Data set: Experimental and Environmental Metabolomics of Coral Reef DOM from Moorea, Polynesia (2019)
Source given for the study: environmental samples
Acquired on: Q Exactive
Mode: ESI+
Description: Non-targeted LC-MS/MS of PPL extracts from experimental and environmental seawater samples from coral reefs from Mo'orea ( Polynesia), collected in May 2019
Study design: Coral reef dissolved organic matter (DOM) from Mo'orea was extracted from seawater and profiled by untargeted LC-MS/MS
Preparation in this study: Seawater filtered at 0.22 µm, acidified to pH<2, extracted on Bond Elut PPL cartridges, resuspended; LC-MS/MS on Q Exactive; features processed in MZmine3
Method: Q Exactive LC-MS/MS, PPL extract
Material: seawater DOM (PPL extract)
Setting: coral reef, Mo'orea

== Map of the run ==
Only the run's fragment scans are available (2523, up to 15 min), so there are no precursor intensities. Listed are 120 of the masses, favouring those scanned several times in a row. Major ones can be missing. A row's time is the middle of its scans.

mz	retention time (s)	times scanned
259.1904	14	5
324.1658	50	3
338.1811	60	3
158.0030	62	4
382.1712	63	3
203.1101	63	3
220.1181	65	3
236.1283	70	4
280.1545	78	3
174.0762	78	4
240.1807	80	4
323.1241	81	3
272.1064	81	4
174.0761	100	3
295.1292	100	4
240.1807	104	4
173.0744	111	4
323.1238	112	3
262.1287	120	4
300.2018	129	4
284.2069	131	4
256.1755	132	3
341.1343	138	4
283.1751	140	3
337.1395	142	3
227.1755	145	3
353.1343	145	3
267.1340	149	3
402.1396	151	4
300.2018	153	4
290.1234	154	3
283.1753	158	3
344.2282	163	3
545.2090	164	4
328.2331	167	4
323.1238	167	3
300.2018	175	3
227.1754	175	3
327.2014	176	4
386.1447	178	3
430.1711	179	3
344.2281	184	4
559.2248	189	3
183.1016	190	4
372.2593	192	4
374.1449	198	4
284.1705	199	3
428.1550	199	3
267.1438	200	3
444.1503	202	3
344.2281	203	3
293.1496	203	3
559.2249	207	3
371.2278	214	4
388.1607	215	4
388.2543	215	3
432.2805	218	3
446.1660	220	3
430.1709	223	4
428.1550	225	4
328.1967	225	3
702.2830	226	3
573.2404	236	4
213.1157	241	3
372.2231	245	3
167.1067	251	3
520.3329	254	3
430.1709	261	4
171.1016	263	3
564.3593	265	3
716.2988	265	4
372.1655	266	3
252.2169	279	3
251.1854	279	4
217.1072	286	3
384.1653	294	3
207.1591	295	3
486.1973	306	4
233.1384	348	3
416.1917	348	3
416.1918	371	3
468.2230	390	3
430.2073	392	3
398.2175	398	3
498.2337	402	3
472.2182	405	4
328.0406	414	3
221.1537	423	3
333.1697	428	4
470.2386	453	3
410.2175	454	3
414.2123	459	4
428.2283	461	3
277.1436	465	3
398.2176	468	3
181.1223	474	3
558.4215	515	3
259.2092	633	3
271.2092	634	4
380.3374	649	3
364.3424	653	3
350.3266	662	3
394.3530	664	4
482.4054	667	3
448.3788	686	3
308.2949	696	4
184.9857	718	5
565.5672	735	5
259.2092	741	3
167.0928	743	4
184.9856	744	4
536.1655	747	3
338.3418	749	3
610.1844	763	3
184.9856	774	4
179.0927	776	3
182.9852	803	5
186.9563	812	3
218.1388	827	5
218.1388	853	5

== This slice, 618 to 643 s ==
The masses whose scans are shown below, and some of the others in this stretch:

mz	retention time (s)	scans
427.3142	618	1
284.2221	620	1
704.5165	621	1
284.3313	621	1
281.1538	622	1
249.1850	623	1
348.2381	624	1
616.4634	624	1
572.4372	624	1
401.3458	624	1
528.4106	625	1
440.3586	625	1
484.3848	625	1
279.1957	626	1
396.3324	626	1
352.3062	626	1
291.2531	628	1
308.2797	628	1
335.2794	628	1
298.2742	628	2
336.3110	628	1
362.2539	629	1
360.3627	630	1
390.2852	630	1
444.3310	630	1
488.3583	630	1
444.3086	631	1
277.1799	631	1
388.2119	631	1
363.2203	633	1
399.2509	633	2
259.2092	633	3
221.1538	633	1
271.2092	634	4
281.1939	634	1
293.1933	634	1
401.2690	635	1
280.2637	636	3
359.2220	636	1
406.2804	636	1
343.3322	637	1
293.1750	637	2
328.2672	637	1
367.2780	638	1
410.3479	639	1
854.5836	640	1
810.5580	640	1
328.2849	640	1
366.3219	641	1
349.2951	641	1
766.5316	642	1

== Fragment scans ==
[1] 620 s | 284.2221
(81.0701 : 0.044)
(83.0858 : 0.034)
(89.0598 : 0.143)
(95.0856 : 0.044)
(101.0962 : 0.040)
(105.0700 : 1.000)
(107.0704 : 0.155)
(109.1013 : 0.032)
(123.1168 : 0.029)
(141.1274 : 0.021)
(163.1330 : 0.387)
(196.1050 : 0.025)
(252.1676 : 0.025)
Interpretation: C16H30NO3+; most likely C16H26O3 as [M+NH4]+. No structure assigned. Estimated probability 0.99. Class: Benzene and substituted derivatives.
Peak formulas, by exact mass:
- 163.1330 C8H19O3+
- 107.0704 C4H11O3+
- 105.0700 C8H9+
- 101.0962 C6H13O+
- 95.0856 C7H11+
- 81.0701 C6H9+
Chance of each structure for C16H26O3 [M+NH4]+:
- CCCCOCCOCCOC(C)c1ccccc1 (in silico): 19%
- not listed: 81%

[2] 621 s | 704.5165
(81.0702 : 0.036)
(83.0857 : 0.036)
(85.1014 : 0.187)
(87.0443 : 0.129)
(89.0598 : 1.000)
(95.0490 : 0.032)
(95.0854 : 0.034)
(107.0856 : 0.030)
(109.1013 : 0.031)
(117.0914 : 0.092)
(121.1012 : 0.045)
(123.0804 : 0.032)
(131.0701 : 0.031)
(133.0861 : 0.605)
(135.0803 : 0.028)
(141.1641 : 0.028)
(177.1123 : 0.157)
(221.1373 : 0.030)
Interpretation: Tentatively CCCCCCCCCCOCCOCCOCCOCCOCCOCCOCCOCCOCCOCCOCCOCCO or a related isomer (C34H70O13, [M+NH4]+). Estimated probability 0.52.
Peak formulas, by exact mass:
- 177.1123 C8H17O4+
- 133.0861 C6H13O3+
- 121.1012 C9H13+
- 117.0914 C6H13O2+
- 89.0598 C4H9O2+
- 87.0443 C4H7O2+
- 85.1014 C6H13+

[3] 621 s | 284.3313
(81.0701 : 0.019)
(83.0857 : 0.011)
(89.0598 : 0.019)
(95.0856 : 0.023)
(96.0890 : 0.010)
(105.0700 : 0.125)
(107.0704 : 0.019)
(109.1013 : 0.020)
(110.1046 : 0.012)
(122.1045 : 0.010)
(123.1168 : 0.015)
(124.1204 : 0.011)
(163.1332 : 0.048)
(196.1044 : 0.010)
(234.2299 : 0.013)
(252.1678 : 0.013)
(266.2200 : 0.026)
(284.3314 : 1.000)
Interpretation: Ion formula probably C19H42N+.

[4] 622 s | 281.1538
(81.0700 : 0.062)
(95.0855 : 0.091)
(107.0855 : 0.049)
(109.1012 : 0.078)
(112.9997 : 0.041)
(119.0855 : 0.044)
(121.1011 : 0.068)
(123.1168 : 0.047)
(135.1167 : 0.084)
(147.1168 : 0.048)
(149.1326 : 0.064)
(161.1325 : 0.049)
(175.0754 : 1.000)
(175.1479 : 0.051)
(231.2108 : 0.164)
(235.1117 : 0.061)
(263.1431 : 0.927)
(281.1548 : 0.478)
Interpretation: Composition C19H21O2+; not identified further. Estimated probability 0.99.
Peak formulas, by exact mass:
- 281.1548 precursor
- 263.1431 C19H19O+ (loss of H2O)
- 235.1117 C17H15O+ (loss of C2H6O)
- 175.0754 C11H11O2+
- 161.1325 C12H17+
- 149.1326 C11H17+
- 147.1168 C11H15+
- 135.1167 C10H15+
- 123.1168 C9H15+
- 121.1011 C9H13+
- 119.0855 C9H11+
- 109.1012 C8H13+
- 107.0855 C8H11+
- 95.0855 C7H11+
- 81.0700 C6H9+

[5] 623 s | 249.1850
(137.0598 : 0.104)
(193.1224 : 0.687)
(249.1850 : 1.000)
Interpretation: [M+H]+ of C16H24O2, probably 3',5'-Bis(tert-butyl)-4'-hydroxyacetophenone, CC(=O)c1cc(C(C)(C)C)c(O)c(C(C)(C)C)c1. Estimated probability 0.86.
Peak formulas, by exact mass:
- 249.1850 precursor
- 193.1224 C12H17O2+ from *c1cc(C(C)=O)cc(C(C)(C)C)c1O
- 137.0598 C8H9O2+
Chance of each structure for C16H24O2 [M+H]+:
- 3',5'-Bis(tert-butyl)-4'-hydroxyacetophenone, CC(=O)c1cc(C(C)(C)C)c(O)c(C(C)(C)C)c1: 86%
- 1-(3,5-dibutyl-4-hydroxyphenyl)ethanone, CCCCc1cc(C(C)=O)cc(CCCC)c1O: 4%
- not listed: 10%

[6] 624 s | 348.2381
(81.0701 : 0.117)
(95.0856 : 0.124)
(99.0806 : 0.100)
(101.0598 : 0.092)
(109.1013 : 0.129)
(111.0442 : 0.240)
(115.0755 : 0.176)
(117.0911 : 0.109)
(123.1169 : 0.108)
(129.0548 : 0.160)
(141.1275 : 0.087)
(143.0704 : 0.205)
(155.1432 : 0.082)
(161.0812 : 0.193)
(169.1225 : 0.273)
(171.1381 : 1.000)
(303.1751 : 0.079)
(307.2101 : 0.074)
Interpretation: C17H34NO6+; most likely C17H30O6 as [M+NH4]+. No structure assigned. Estimated probability 0.93. Class: Fatty Acyls.
Peak formulas, by exact mass:
- 171.1381 C10H19O2+
- 169.1225 C10H17O2+
- 161.0812 C7H13O4+
- 155.1432 C10H19O+
- 143.0704 C7H11O3+
- 141.1275 C9H17O+
- 129.0548 C6H9O3+
- 123.1169 C9H15+
- 117.0911 C6H13O2+
- 115.0755 C6H11O2+
- 111.0442 C6H7O2+
- 109.1013 C8H13+
- 101.0598 C5H9O2+
- 99.0806 C6H11O+
- 95.0856 C7H11+
- 81.0701 C6H9+

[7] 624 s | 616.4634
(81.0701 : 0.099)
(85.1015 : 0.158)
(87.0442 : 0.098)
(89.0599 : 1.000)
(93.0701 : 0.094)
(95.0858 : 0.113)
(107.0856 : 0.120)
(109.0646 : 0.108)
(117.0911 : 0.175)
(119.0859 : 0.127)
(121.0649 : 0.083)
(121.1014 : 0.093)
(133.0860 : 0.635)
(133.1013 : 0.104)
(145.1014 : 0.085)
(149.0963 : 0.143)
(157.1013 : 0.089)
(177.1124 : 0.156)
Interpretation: Tentatively CCCCCCCCCCOCCOCCOCCOCCOCCOCCOCCOCCOCCOCCO or a related isomer (C30H62O11, [M+NH4]+). Estimated probability 0.51. Class: Organooxygen compounds.
Peak formulas, by exact mass:
- 177.1124 C8H17O4+
- 157.1013 C12H13+
- 149.0963 C10H13O+
- 145.1014 C11H13+
- 133.1013 C10H13+
- 133.0860 C6H13O3+
- 121.1014 C9H13+
- 121.0649 C8H9O+
- 119.0859 C9H11+
- 117.0911 C6H13O2+
- 109.0646 C7H9O+
- 107.0856 C8H11+
- 95.0858 C7H11+
- 93.0701 C7H9+
- 89.0599 C4H9O2+
- 87.0442 C4H7O2+
- 85.1015 C6H13+
- 81.0701 C6H9+
Chance of each structure for C30H62O11 [M+NH4]+:
- CCCCCCCCCCOCCOCCOCCOCCOCCOCCOCCOCCOCCOCCO: 35%
- not listed: 65%

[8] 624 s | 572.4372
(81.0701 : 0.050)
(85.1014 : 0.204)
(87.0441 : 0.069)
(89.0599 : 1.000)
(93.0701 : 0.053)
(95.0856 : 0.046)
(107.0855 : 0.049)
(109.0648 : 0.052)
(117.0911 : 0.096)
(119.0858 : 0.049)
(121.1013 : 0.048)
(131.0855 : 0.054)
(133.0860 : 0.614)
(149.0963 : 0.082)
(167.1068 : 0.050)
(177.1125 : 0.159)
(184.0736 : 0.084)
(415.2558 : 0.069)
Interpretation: C28H62NO10+; most likely C28H58O10 as [M+NH4]+. No structure assigned. Estimated probability 0.93.
Peak formulas, by exact mass:
- 177.1125 C8H17O4+
- 167.1068 C10H15O2+
- 149.0963 C10H13O+
- 133.0860 C6H13O3+
- 131.0855 C10H11+
- 121.1013 C9H13+
- 119.0858 C9H11+
- 117.0911 C6H13O2+
- 109.0648 C7H9O+
- 107.0855 C8H11+
- 95.0856 C7H11+
- 93.0701 C7H9+
- 89.0599 C4H9O2+
- 87.0441 C4H7O2+
- 85.1014 C6H13+
- 81.0701 C6H9+
Chance of each structure for C28H58O10 [M+NH4]+:
- CCCCCCCCCCOCCOCCOCCOCCOCCOCCOCCOCCOCCO: 46%
- CC(C)CCCCCCCOCCOCCOCCOCCOCCOCCOCCOCCOCCO: 5%
- not listed: 49%

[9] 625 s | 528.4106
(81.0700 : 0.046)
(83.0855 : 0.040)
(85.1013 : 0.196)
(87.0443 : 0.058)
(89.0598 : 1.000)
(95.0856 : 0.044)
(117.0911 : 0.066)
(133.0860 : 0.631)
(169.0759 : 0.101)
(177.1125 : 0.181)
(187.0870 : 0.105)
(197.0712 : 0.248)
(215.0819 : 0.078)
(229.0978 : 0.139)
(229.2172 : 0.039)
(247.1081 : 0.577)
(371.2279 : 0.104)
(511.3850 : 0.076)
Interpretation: C26H58NO9+; most likely C26H54O9 as [M+NH4]+. No structure assigned. Estimated probability 0.95.
Peak formulas, by exact mass:
- 511.3850 C26H55O9+ (loss of NH3)
- 371.2279 C16H35O9+
- 177.1125 C8H17O4+
- 133.0860 C6H13O3+
- 117.0911 C6H13O2+
- 95.0856 C7H11+
- 89.0598 C4H9O2+
- 87.0443 C4H7O2+
- 85.1013 C6H13+
- 83.0855 C6H11+
- 81.0700 C6H9+
Chance of each structure for C26H54O9 [M+NH4]+:
- CCCCCCCCCCOCCOCCOCCOCCOCCOCCOCCOCCO: 46%
- CC(C)CCCCCCCOCCOCCOCCOCCOCCOCCOCCOCCO: 5%
- not listed: 49%

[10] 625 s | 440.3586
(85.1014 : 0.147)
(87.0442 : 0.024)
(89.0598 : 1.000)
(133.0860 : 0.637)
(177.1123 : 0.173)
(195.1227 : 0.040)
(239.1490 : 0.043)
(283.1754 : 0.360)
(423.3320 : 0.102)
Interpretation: C22H50NO7+; most likely C22H46O7 as [M+NH4]+. No structure assigned. Estimated probability 0.99.
Peak formulas, by exact mass:
- 423.3320 C22H47O7+ (loss of NH3)
- 283.1754 C12H27O7+
- 239.1490 C10H23O6+
- 177.1123 C8H17O4+
- 133.0860 C6H13O3+
- 89.0598 C4H9O2+
- 85.1014 C6H13+
Chance of each structure for C22H46O7 [M+NH4]+:
- CCCCCCCCCCOCCOCCOCCOCCOCCOCCO: 45%
- CC(C)CCCCCCCOCCOCCOCCOCCOCCOCCO: 6%
- not listed: 49%

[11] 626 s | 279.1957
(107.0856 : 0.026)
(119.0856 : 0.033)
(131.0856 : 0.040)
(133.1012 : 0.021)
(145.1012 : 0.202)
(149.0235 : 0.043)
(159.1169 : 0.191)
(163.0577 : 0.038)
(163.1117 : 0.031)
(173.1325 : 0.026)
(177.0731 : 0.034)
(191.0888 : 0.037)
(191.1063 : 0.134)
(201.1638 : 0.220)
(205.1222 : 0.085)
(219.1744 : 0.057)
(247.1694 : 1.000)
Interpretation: Composition C17H27O3+; not identified further. Estimated probability 1.00.
Peak formulas, by exact mass:
- 247.1694 C16H23O2+ (loss of CH4O)
- 219.1744 C15H23O+ (loss of C2H4O2)
- 205.1222 C13H17O2+ (loss of C4H10O)
- 201.1638 C15H21+ (loss of C2H6O3)
- 191.1063 C12H15O2+ (loss of C5H12O)
- 159.1169 C12H15+
- 145.1012 C11H13+
- 131.0856 C10H11+

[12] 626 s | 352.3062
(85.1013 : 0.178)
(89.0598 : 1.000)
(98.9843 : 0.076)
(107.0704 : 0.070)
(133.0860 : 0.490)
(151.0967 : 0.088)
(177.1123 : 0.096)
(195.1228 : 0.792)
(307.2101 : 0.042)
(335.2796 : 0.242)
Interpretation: C18H42NO5+; most likely C18H38O5 as [M+NH4]+. No structure assigned. Estimated probability 0.99.
Peak formulas, by exact mass:
- 335.2796 C18H39O5+ (loss of NH3)
- 195.1228 C8H19O5+
- 151.0967 C6H15O4+
- 107.0704 C4H11O3+
- 85.1013 C6H13+
Chance of each structure for C18H38O5 [M+NH4]+:
- 2-[2-[2-(2-decoxyethoxy)ethoxy]ethoxy]ethanol, CCCCCCCCCCOCCOCCOCCOCCO: 37%
- 2-[2-[2-[2-(8-methylnonoxy)ethoxy]ethoxy]ethoxy]ethanol, CC(C)CCCCCCCOCCOCCOCCOCCO: 5%
- not listed: 58%

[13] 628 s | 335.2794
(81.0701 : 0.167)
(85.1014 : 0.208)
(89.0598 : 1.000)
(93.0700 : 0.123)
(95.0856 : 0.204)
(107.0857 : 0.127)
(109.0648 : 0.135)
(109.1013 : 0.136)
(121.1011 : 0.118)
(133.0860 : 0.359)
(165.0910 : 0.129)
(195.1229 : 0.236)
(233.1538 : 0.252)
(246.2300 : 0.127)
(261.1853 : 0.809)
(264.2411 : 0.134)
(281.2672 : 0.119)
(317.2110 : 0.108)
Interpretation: Appears at about the same time as scan 12, and the two masses fit one molecule, C18H38O5, as [M+NH4]+ there and [M+H]+ here. That would make the ion C18H39O5+.
Peak formulas, by exact mass:
- 195.1229 C8H19O5+
- 121.1011 C9H13+
- 109.1013 C8H13+
- 109.0648 C7H9O+
- 107.0857 C8H11+
- 95.0856 C7H11+
- 93.0700 C7H9+
- 85.1014 C6H13+
- 81.0701 C6H9+
Chance of each structure for C18H38O5 [M+H]+:
- 2-[2-[2-(2-decoxyethoxy)ethoxy]ethoxy]ethanol, CCCCCCCCCCOCCOCCOCCOCCO: 20%
- not listed: 80%

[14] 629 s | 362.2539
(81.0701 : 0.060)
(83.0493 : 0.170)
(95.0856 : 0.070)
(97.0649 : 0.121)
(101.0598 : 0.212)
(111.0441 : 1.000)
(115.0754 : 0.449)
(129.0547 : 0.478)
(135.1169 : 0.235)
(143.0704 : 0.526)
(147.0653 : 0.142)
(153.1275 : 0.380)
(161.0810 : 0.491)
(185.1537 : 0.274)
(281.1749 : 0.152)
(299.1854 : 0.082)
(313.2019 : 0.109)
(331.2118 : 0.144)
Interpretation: Composition C18H36NO6+; not identified further. Estimated probability 1.00. Class: Fatty Acyls.
Peak formulas, by exact mass:
- 331.2118 C17H31O6+ (loss of CH5N)
- 313.2019 C17H29O5+
- 299.1854 C16H27O5+
- 281.1749 C16H25O4+
- 185.1537 C11H21O2+
- 161.0810 C7H13O4+
- 153.1275 C10H17O+
- 147.0653 C6H11O4+
- 143.0704 C7H11O3+
- 135.1169 C10H15+
- 129.0547 C6H9O3+
- 115.0754 C6H11O2+
- 111.0441 C6H7O2+
- 101.0598 C5H9O2+
- 97.0649 C6H9O+
- 95.0856 C7H11+
- 83.0493 C5H7O+
- 81.0701 C6H9+

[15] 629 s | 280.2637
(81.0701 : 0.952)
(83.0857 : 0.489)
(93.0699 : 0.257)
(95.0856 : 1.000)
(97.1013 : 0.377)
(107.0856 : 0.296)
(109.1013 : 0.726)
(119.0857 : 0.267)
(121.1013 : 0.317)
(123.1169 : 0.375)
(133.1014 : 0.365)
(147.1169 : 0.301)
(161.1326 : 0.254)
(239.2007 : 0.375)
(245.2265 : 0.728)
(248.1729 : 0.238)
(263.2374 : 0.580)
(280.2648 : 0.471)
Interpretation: Composition C18H34NO+; not identified further. Estimated probability 0.99.
Peak formulas, by exact mass:
- 280.2648 precursor
- 263.2374 C18H31O+ (loss of NH3)
- 245.2265 C18H29+ (loss of H2O + NH3)
- 147.1169 C11H15+
- 133.1014 C10H13+
- 123.1169 C9H15+
- 121.1013 C9H13+
- 119.0857 C9H11+
- 109.1013 C8H13+
- 107.0856 C8H11+
- 97.1013 C7H13+
- 95.0856 C7H11+
- 93.0699 C7H9+
- 83.0857 C6H11+
- 81.0701 C6H9+

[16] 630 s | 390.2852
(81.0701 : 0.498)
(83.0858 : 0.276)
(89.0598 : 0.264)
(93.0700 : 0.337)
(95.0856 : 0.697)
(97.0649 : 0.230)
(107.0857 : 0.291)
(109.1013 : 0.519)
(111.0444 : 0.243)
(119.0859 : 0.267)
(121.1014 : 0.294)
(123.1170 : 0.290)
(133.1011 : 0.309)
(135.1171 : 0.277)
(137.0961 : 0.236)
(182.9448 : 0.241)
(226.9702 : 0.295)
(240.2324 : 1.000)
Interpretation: Ion formula probably C20H40NO6+. Estimated probability 0.57.
Peak formulas, by exact mass:
- 240.2324 C15H30NO+
- 137.0961 C9H13O+
- 135.1171 C10H15+
- 133.1011 C10H13+
- 123.1170 C9H15+
- 121.1014 C9H13+
- 119.0859 C9H11+
- 111.0444 C6H7O2+
- 109.1013 C8H13+
- 107.0857 C8H11+
- 97.0649 C6H9O+
- 95.0856 C7H11+
- 93.0700 C7H9+
- 89.0598 C4H9O2+
- 83.0858 C6H11+
- 81.0701 C6H9+

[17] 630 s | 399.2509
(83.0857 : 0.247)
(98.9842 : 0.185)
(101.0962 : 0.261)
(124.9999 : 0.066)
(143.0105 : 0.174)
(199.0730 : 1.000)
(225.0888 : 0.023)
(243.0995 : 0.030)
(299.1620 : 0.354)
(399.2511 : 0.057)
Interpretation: [M+H]+, C18H39O7P, C(C)CCOCCOP(=O)(OCCOCCCC)OCCOCCCC, Tri(butoxyethyl)phosphate [level 2].
Peak formulas, by exact mass:
- 399.2511 precursor
- 299.1620 C12H28O6P+ from *OP(=O)(OCCOCCCC)OCCOCCCC
- 243.0995 C8H20O6P+
- 225.0888 C8H18O5P+
- 199.0730 C6H16O5P+
- 143.0105 C2H8O5P+
- 124.9999 C2H6O4P+
- 101.0962 C6H13O+ from *CCOCCCC
- 98.9842 H4O4P+
- 83.0857 C6H11+

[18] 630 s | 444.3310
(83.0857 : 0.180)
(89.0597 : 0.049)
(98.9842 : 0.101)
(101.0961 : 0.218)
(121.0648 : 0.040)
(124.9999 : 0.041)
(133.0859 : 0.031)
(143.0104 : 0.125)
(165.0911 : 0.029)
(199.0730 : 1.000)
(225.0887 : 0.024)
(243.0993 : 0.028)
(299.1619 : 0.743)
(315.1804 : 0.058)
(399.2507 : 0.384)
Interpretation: C24H46NO6+; most likely C24H42O6 as [M+NH4]+. No structure assigned. Some main peaks are unassigned, so the spectrum may be mixed.

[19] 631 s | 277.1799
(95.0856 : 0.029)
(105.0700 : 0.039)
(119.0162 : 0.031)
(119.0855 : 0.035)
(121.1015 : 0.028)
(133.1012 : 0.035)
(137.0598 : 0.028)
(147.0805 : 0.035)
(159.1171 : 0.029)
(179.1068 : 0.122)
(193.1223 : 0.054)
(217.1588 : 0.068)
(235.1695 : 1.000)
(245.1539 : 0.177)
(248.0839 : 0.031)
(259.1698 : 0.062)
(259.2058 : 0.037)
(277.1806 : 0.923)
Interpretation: Composition C17H25O3+; not identified further. Estimated probability 0.99.
Peak formulas, by exact mass:
- 277.1806 precursor
- 259.1698 C17H23O2+ (loss of H2O)
- 245.1539 C16H21O2+ (loss of CH4O)
- 235.1695 C15H23O2+ (loss of C2H2O)
- 217.1588 C15H21O+ (loss of C2H4O2)
- 193.1223 C12H17O2+ (loss of C5H8O)
- 179.1068 C11H15O2+ (loss of C6H10O)

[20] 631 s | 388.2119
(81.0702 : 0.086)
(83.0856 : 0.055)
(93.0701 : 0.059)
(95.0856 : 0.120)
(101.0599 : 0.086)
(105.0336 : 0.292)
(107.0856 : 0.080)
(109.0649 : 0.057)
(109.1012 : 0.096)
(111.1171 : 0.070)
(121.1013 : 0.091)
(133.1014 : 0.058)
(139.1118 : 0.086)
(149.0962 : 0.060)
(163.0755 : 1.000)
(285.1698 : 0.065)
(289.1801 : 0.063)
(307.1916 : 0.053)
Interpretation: Composition C22H30NO5+; not identified further. Estimated probability 0.98.
Peak formulas, by exact mass:
- 307.1916 C18H27O4+ (loss of C4H3NO)
- 289.1801 C18H25O3+ (loss of C4H5NO2)
- 285.1698 C15H25O5+
- 163.0755 C10H11O2+
- 149.0962 C10H13O+
- 139.1118 C9H15O+
- 133.1014 C10H13+
- 121.1013 C9H13+
- 111.1171 C8H15+
- 109.1012 C8H13+
- 109.0649 C7H9O+
- 107.0856 C8H11+
- 105.0336 C7H5O+
- 101.0599 C5H9O2+
- 95.0856 C7H11+
- 93.0701 C7H9+
- 83.0856 C6H11+
- 81.0702 C6H9+

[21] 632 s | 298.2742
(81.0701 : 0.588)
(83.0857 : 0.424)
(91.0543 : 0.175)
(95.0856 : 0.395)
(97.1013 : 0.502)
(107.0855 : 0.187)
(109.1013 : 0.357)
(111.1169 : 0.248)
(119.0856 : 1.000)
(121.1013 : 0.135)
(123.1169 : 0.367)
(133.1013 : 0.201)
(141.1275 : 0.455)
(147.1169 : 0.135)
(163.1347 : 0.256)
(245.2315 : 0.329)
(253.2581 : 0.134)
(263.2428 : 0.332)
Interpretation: Composition C18H36NO2+; not identified further. Estimated probability 1.00. Class: Fatty Acyls.
Peak formulas, by exact mass:
- 147.1169 C11H15+
- 141.1275 C9H17O+
- 133.1013 C10H13+
- 123.1169 C9H15+
- 121.1013 C9H13+
- 119.0856 C9H11+
- 111.1169 C8H15+
- 109.1013 C8H13+
- 107.0855 C8H11+
- 97.1013 C7H13+
- 95.0856 C7H11+
- 91.0543 C7H7+
- 83.0857 C6H11+
- 81.0701 C6H9+

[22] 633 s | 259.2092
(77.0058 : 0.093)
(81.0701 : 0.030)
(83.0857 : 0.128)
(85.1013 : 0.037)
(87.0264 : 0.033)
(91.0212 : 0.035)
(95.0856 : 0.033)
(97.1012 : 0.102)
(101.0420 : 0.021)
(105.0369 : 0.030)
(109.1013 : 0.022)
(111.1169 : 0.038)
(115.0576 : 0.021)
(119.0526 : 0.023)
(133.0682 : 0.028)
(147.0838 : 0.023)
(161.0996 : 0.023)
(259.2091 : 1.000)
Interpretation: C15H31OS+; most likely C15H30OS as [M+H]+. No structure assigned. Estimated probability 0.92.
Peak formulas, by exact mass:
- 259.2091 precursor
- 161.0996 C8H17OS+ (loss of C7H14)
- 147.0838 C7H15OS+
- 133.0682 C6H13OS+
- 119.0526 C5H11OS+
- 115.0576 C6H11S+
- 111.1169 C8H15+
- 109.1013 C8H13+
- 105.0369 C4H9OS+
- 101.0420 C5H9S+
- 97.1012 C7H13+
- 95.0856 C7H11+
- 91.0212 C3H7OS+
- 87.0264 C4H7S+
- 85.1013 C6H13+
- 83.0857 C6H11+
- 81.0701 C6H9+
- 77.0058 C2H5OS+

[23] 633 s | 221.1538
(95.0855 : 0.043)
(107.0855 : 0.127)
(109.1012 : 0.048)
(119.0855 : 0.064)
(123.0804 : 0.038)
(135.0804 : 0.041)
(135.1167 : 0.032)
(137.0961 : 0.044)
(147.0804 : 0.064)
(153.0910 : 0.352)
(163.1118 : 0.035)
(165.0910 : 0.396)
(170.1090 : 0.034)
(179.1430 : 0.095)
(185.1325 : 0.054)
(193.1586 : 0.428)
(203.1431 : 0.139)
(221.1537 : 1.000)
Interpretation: Composition C14H21O2+; not identified further. Estimated probability 1.00.
Peak formulas, by exact mass:
- 221.1537 precursor
- 203.1431 C14H19O+ (loss of H2O)
- 193.1586 C13H21O+ (loss of CO)
- 185.1325 C14H17+ (loss of 2 H2O)
- 179.1430 C12H19O+ (loss of C2H2O)
- 165.0910 C10H13O2+ (loss of C4H8)
- 163.1118 C11H15O+ (loss of C3H6O)
- 153.0910 C9H13O2+ (loss of C5H8)
- 147.0804 C10H11O+ (loss of C4H10O)
- 137.0961 C9H13O+ (loss of C5H8O)
- 135.1167 C10H15+ (loss of C4H6O2)
- 135.0804 C9H11O+ (loss of C5H10O)
- 123.0804 C8H11O+ (loss of C6H10O)
- 119.0855 C9H11+
- 109.1012 C8H13+
- 107.0855 C8H11+
- 95.0855 C7H11+

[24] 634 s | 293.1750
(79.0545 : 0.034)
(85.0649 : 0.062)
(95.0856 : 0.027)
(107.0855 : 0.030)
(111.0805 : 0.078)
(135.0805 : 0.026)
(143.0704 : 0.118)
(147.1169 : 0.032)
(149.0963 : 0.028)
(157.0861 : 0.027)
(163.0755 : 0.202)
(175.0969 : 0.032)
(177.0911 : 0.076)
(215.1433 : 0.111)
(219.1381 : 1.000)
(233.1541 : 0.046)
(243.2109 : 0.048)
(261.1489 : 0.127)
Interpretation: Composition C17H25O4+; not identified further. Estimated probability 1.00.
Peak formulas, by exact mass:
- 261.1489 C16H21O3+ (loss of CH4O)
- 233.1541 C15H21O2+ (loss of C2H4O2)
- 219.1381 C14H19O2+ (loss of C3H6O2)
- 215.1433 C15H19O+ (loss of C2H6O3)
- 177.0911 C11H13O2+
- 163.0755 C10H11O2+
- 143.0704 C7H11O3+
- 111.0805 C7H11O+
- 85.0649 C5H9O+

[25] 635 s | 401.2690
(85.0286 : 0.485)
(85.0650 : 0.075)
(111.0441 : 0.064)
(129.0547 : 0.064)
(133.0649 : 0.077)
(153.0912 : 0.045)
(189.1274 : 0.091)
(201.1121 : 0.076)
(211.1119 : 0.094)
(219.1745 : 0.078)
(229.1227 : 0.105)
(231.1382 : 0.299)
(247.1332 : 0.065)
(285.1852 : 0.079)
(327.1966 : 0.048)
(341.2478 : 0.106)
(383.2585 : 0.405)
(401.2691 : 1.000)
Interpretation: Composition C25H37O4+; not identified further. Estimated probability 0.98.
Peak formulas, by exact mass:
- 401.2691 precursor
- 383.2585 C25H35O3+ (loss of H2O)
- 341.2478 C23H33O2+ (loss of C2H4O2)
- 327.1966 C21H27O3+ (loss of C4H10O)
- 285.1852 C19H25O2+
- 247.1332 C15H19O3+
- 231.1382 C15H19O2+
- 229.1227 C15H17O2+
- 219.1745 C15H23O+
- 211.1119 C15H15O+
- 201.1121 C10H17O4+
- 189.1274 C13H17O+
- 153.0912 C9H13O2+
- 133.0649 C9H9O+
- 129.0547 C6H9O3+
- 111.0441 C6H7O2+
- 85.0650 C5H9O+
- 85.0286 C4H5O2+

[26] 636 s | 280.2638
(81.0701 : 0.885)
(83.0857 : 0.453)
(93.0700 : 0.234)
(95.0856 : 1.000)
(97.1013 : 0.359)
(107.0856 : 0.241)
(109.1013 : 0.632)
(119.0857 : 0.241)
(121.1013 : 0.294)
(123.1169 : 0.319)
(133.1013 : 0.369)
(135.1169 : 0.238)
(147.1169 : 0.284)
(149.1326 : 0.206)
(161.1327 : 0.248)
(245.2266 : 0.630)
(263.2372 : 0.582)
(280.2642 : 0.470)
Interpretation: Composition C18H34NO+; not identified further. Estimated probability 0.99.
Peak formulas, by exact mass:
- 280.2642 precursor
- 263.2372 C18H31O+ (loss of NH3)
- 245.2266 C18H29+ (loss of H2O + NH3)
- 149.1326 C11H17+
- 147.1169 C11H15+
- 135.1169 C10H15+
- 133.1013 C10H13+
- 123.1169 C9H15+
- 121.1013 C9H13+
- 119.0857 C9H11+
- 109.1013 C8H13+
- 107.0856 C8H11+
- 97.1013 C7H13+
- 95.0856 C7H11+
- 93.0700 C7H9+
- 83.0857 C6H11+
- 81.0701 C6H9+

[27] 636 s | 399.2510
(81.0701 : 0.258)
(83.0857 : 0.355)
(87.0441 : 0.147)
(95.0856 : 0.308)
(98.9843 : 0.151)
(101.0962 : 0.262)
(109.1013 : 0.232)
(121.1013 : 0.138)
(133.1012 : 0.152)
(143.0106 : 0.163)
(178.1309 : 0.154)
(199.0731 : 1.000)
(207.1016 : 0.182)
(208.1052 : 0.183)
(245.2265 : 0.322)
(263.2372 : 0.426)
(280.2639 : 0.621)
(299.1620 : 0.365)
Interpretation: [M+H]+ of C18H39O7P; best candidate, uncertain: Tri(butoxyethyl)phosphate, CCCCOCCOP(=O)(OCCOCCCC)OCCOCCCC. Estimated probability 0.62.
Peak formulas, by exact mass:
- 299.1620 C12H28O6P+
- 207.1016 C12H15O3+
- 199.0731 C6H16O5P+
- 143.0106 C2H8O5P+
- 133.1012 C10H13+
- 121.1013 C9H13+
- 109.1013 C8H13+
- 101.0962 C6H13O+
- 98.9843 H4O4P+
- 95.0856 C7H11+
- 87.0441 C4H7O2+
- 83.0857 C6H11+
- 81.0701 C6H9+
Chance of each structure for C18H39O7P [M+H]+:
- Tri(butoxyethyl)phosphate, CCCCOCCOP(=O)(OCCOCCCC)OCCOCCCC: 62%
- not listed: 38%

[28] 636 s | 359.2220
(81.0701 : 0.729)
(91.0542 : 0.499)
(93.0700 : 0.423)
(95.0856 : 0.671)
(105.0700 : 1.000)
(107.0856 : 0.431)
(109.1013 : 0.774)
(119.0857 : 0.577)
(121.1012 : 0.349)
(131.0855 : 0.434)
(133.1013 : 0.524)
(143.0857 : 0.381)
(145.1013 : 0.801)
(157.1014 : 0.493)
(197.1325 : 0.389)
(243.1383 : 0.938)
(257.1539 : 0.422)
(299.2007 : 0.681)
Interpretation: Composition C22H31O4+; not identified further. Estimated probability 1.00.
Peak formulas, by exact mass:
- 299.2007 C20H27O2+ (loss of C2H4O2)
- 257.1539 C17H21O2+
- 243.1383 C16H19O2+
- 197.1325 C15H17+
- 157.1014 C12H13+
- 145.1013 C11H13+
- 143.0857 C11H11+
- 133.1013 C10H13+
- 131.0855 C10H11+
- 121.1012 C9H13+
- 119.0857 C9H11+
- 109.1013 C8H13+
- 107.0856 C8H11+
- 105.0700 C8H9+
- 95.0856 C7H11+
- 93.0700 C7H9+
- 91.0542 C7H7+
- 81.0701 C6H9+

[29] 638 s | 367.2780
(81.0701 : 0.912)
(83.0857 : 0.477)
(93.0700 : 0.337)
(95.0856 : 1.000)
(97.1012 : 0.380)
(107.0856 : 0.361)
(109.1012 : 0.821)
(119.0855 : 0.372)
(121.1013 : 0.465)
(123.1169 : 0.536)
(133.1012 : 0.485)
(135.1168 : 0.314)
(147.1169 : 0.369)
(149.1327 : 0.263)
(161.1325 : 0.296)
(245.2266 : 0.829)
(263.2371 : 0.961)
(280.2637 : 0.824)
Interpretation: Ion C21H39N2OS+; neutral C21H38N2OS, RDBE 4; structure open.
Peak formulas, by exact mass:
- 280.2637 C18H34NO+ (loss of C3H5NS)
- 263.2371 C18H31O+
- 245.2266 C18H29+
- 161.1325 C12H17+
- 149.1327 C11H17+
- 147.1169 C11H15+
- 135.1168 C10H15+
- 133.1012 C10H13+
- 123.1169 C9H15+
- 121.1013 C9H13+
- 119.0855 C9H11+
- 109.1012 C8H13+
- 107.0856 C8H11+
- 97.1012 C7H13+
- 95.0856 C7H11+
- 93.0700 C7H9+
- 83.0857 C6H11+
- 81.0701 C6H9+

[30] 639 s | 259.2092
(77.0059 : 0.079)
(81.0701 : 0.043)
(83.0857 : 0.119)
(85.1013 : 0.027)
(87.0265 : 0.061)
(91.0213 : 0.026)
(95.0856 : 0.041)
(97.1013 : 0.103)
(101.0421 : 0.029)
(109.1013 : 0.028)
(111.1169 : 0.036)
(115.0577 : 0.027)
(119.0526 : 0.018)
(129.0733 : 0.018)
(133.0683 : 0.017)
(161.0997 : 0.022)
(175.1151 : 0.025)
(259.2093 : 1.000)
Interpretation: C15H31OS+; most likely C15H30OS as [M+H]+. No structure assigned. Estimated probability 0.92.
Peak formulas, by exact mass:
- 259.2093 precursor
- 175.1151 C9H19OS+ (loss of C6H12)
- 161.0997 C8H17OS+ (loss of C7H14)
- 133.0683 C6H13OS+
- 129.0733 C7H13S+
- 119.0526 C5H11OS+
- 115.0577 C6H11S+
- 111.1169 C8H15+
- 109.1013 C8H13+
- 101.0421 C5H9S+
- 97.1013 C7H13+
- 95.0856 C7H11+
- 91.0213 C3H7OS+
- 87.0265 C4H7S+
- 85.1013 C6H13+
- 83.0857 C6H11+
- 81.0701 C6H9+
- 77.0059 C2H5OS+

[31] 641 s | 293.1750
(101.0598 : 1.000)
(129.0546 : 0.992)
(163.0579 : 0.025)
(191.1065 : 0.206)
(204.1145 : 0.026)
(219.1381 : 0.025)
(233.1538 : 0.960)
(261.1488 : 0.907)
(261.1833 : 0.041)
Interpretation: C17H25O4+; most likely C17H24O4 as [M+H]+. No structure assigned. Estimated probability 1.00.
Peak formulas, by exact mass:
- 261.1488 C16H21O3+ (loss of CH4O)
- 233.1538 C15H21O2+ (loss of C2H4O2)
- 191.1065 C12H15O2+
- 129.0546 C6H9O3+
- 101.0598 C5H9O2+
Chance of each structure for C17H24O4 [M+H]+:
- COC(=O)CCCC(=O)c1cc(C(C)C)c(OC)cc1C: 11%
- methyl 5-(4-ethoxy-2,3,6-trimethylphenyl)-5-oxopentanoate, CCOc1cc(C)c(C(=O)CCCC(=O)OC)c(C)c1C: 6%
- not listed: 83%

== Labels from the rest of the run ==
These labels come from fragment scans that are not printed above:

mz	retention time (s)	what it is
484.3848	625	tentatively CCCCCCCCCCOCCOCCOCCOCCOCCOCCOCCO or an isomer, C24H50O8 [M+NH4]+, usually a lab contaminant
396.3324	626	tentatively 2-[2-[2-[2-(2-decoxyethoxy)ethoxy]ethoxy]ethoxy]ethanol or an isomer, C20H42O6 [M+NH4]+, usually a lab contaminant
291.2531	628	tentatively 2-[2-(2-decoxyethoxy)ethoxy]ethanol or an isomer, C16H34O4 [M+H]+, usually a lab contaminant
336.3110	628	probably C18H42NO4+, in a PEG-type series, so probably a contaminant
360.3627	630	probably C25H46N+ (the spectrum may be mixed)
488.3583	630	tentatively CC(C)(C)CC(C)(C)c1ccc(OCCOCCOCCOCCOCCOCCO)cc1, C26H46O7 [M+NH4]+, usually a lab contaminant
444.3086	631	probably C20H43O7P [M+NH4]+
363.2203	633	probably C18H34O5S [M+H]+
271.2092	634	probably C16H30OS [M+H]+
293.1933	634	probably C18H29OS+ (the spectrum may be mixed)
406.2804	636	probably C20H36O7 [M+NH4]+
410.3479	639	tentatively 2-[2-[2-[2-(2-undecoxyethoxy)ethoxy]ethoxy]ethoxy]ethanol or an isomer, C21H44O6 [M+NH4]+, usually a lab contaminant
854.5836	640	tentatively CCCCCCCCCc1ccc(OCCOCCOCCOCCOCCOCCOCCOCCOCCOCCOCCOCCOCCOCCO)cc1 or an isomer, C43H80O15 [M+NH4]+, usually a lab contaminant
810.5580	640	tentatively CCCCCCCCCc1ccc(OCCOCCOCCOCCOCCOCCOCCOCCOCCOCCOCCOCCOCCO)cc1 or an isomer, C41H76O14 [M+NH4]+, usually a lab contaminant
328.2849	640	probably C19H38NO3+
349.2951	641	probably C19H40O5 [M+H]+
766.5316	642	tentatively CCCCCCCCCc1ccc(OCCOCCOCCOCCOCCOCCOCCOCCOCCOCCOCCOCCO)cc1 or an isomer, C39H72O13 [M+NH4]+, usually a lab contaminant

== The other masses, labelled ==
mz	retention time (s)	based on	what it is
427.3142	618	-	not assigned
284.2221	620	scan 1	probably C16H26O3 [M+NH4]+
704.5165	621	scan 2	tentatively CCCCCCCCCCOCCOCCOCCOCCOCCOCCOCCOCCOCCOCCOCCOCCO or an isomer, C34H70O13 [M+NH4]+, usually a lab contaminant
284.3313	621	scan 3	tentatively C19H42N+
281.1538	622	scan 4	C19H21O2+
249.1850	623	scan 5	likely 3',5'-Bis(tert-butyl)-4'-hydroxyacetophenone, C16H24O2 [M+H]+, usually a lab contaminant
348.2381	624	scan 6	probably C17H30O6 [M+NH4]+
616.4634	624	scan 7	tentatively CCCCCCCCCCOCCOCCOCCOCCOCCOCCOCCOCCOCCOCCO or an isomer, C30H62O11 [M+NH4]+, usually a lab contaminant
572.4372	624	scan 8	probably C28H58O10 [M+NH4]+, in a PEG-type series, so probably a contaminant
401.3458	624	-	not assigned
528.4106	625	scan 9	probably C26H54O9 [M+NH4]+, in a PEG-type series, so probably a contaminant
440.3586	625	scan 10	probably C22H46O7 [M+NH4]+, in a PEG-type series, so probably a contaminant
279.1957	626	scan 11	C17H27O3+
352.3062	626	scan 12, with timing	probably [M+NH4]+ of the molecule that gives 335.2794 (C18H38O5)
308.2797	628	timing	probably [M+NH4]+ of the molecule that gives 291.2531 (tentatively 2-[2-(2-decoxyethoxy)ethoxy]ethanol or an isomer), usually a lab contaminant
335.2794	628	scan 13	probably C18H38O5 [M+H]+
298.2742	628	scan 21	C18H36NO2+
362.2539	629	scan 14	C18H36NO6+
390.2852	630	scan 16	tentatively C20H40NO6+
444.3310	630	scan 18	probably C24H42O6 [M+NH4]+ (the spectrum may be mixed)
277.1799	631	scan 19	C17H25O3+
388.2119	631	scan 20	C22H30NO5+
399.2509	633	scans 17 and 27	putatively Tri(butoxyethyl)phosphate, C18H39O7P [M+H]+, usually a lab contaminant
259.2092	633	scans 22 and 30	probably C15H30OS [M+H]+
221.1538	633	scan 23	C14H21O2+
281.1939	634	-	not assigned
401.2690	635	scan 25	C25H37O4+
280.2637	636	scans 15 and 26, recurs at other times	C18H34NO+ (perhaps background, or a peak's tail)
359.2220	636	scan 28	C22H31O4+
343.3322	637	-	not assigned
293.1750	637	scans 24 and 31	probably C17H24O4 [M+H]+
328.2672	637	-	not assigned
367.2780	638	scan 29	C21H39N2OS+
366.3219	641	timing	probably [M+NH4]+ of the molecule that gives 349.2951 (C19H40O5)

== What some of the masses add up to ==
- At 628 s, 2 masses probably come from one molecule, tentatively 2-[2-(2-decoxyethoxy)ethoxy]ethanol or an isomer (C16H34O4), usually a lab contaminant: 291.2531 [M+H]+ and 308.2797 [M+NH4]+.
- At 628 s, 2 masses probably come from one molecule, C18H38O5: 335.2794 [M+H]+ and 352.3062 [M+NH4]+.
- At 641 s, 2 masses probably come from one molecule, C19H40O5: 349.2951 [M+H]+ and 366.3219 [M+NH4]+.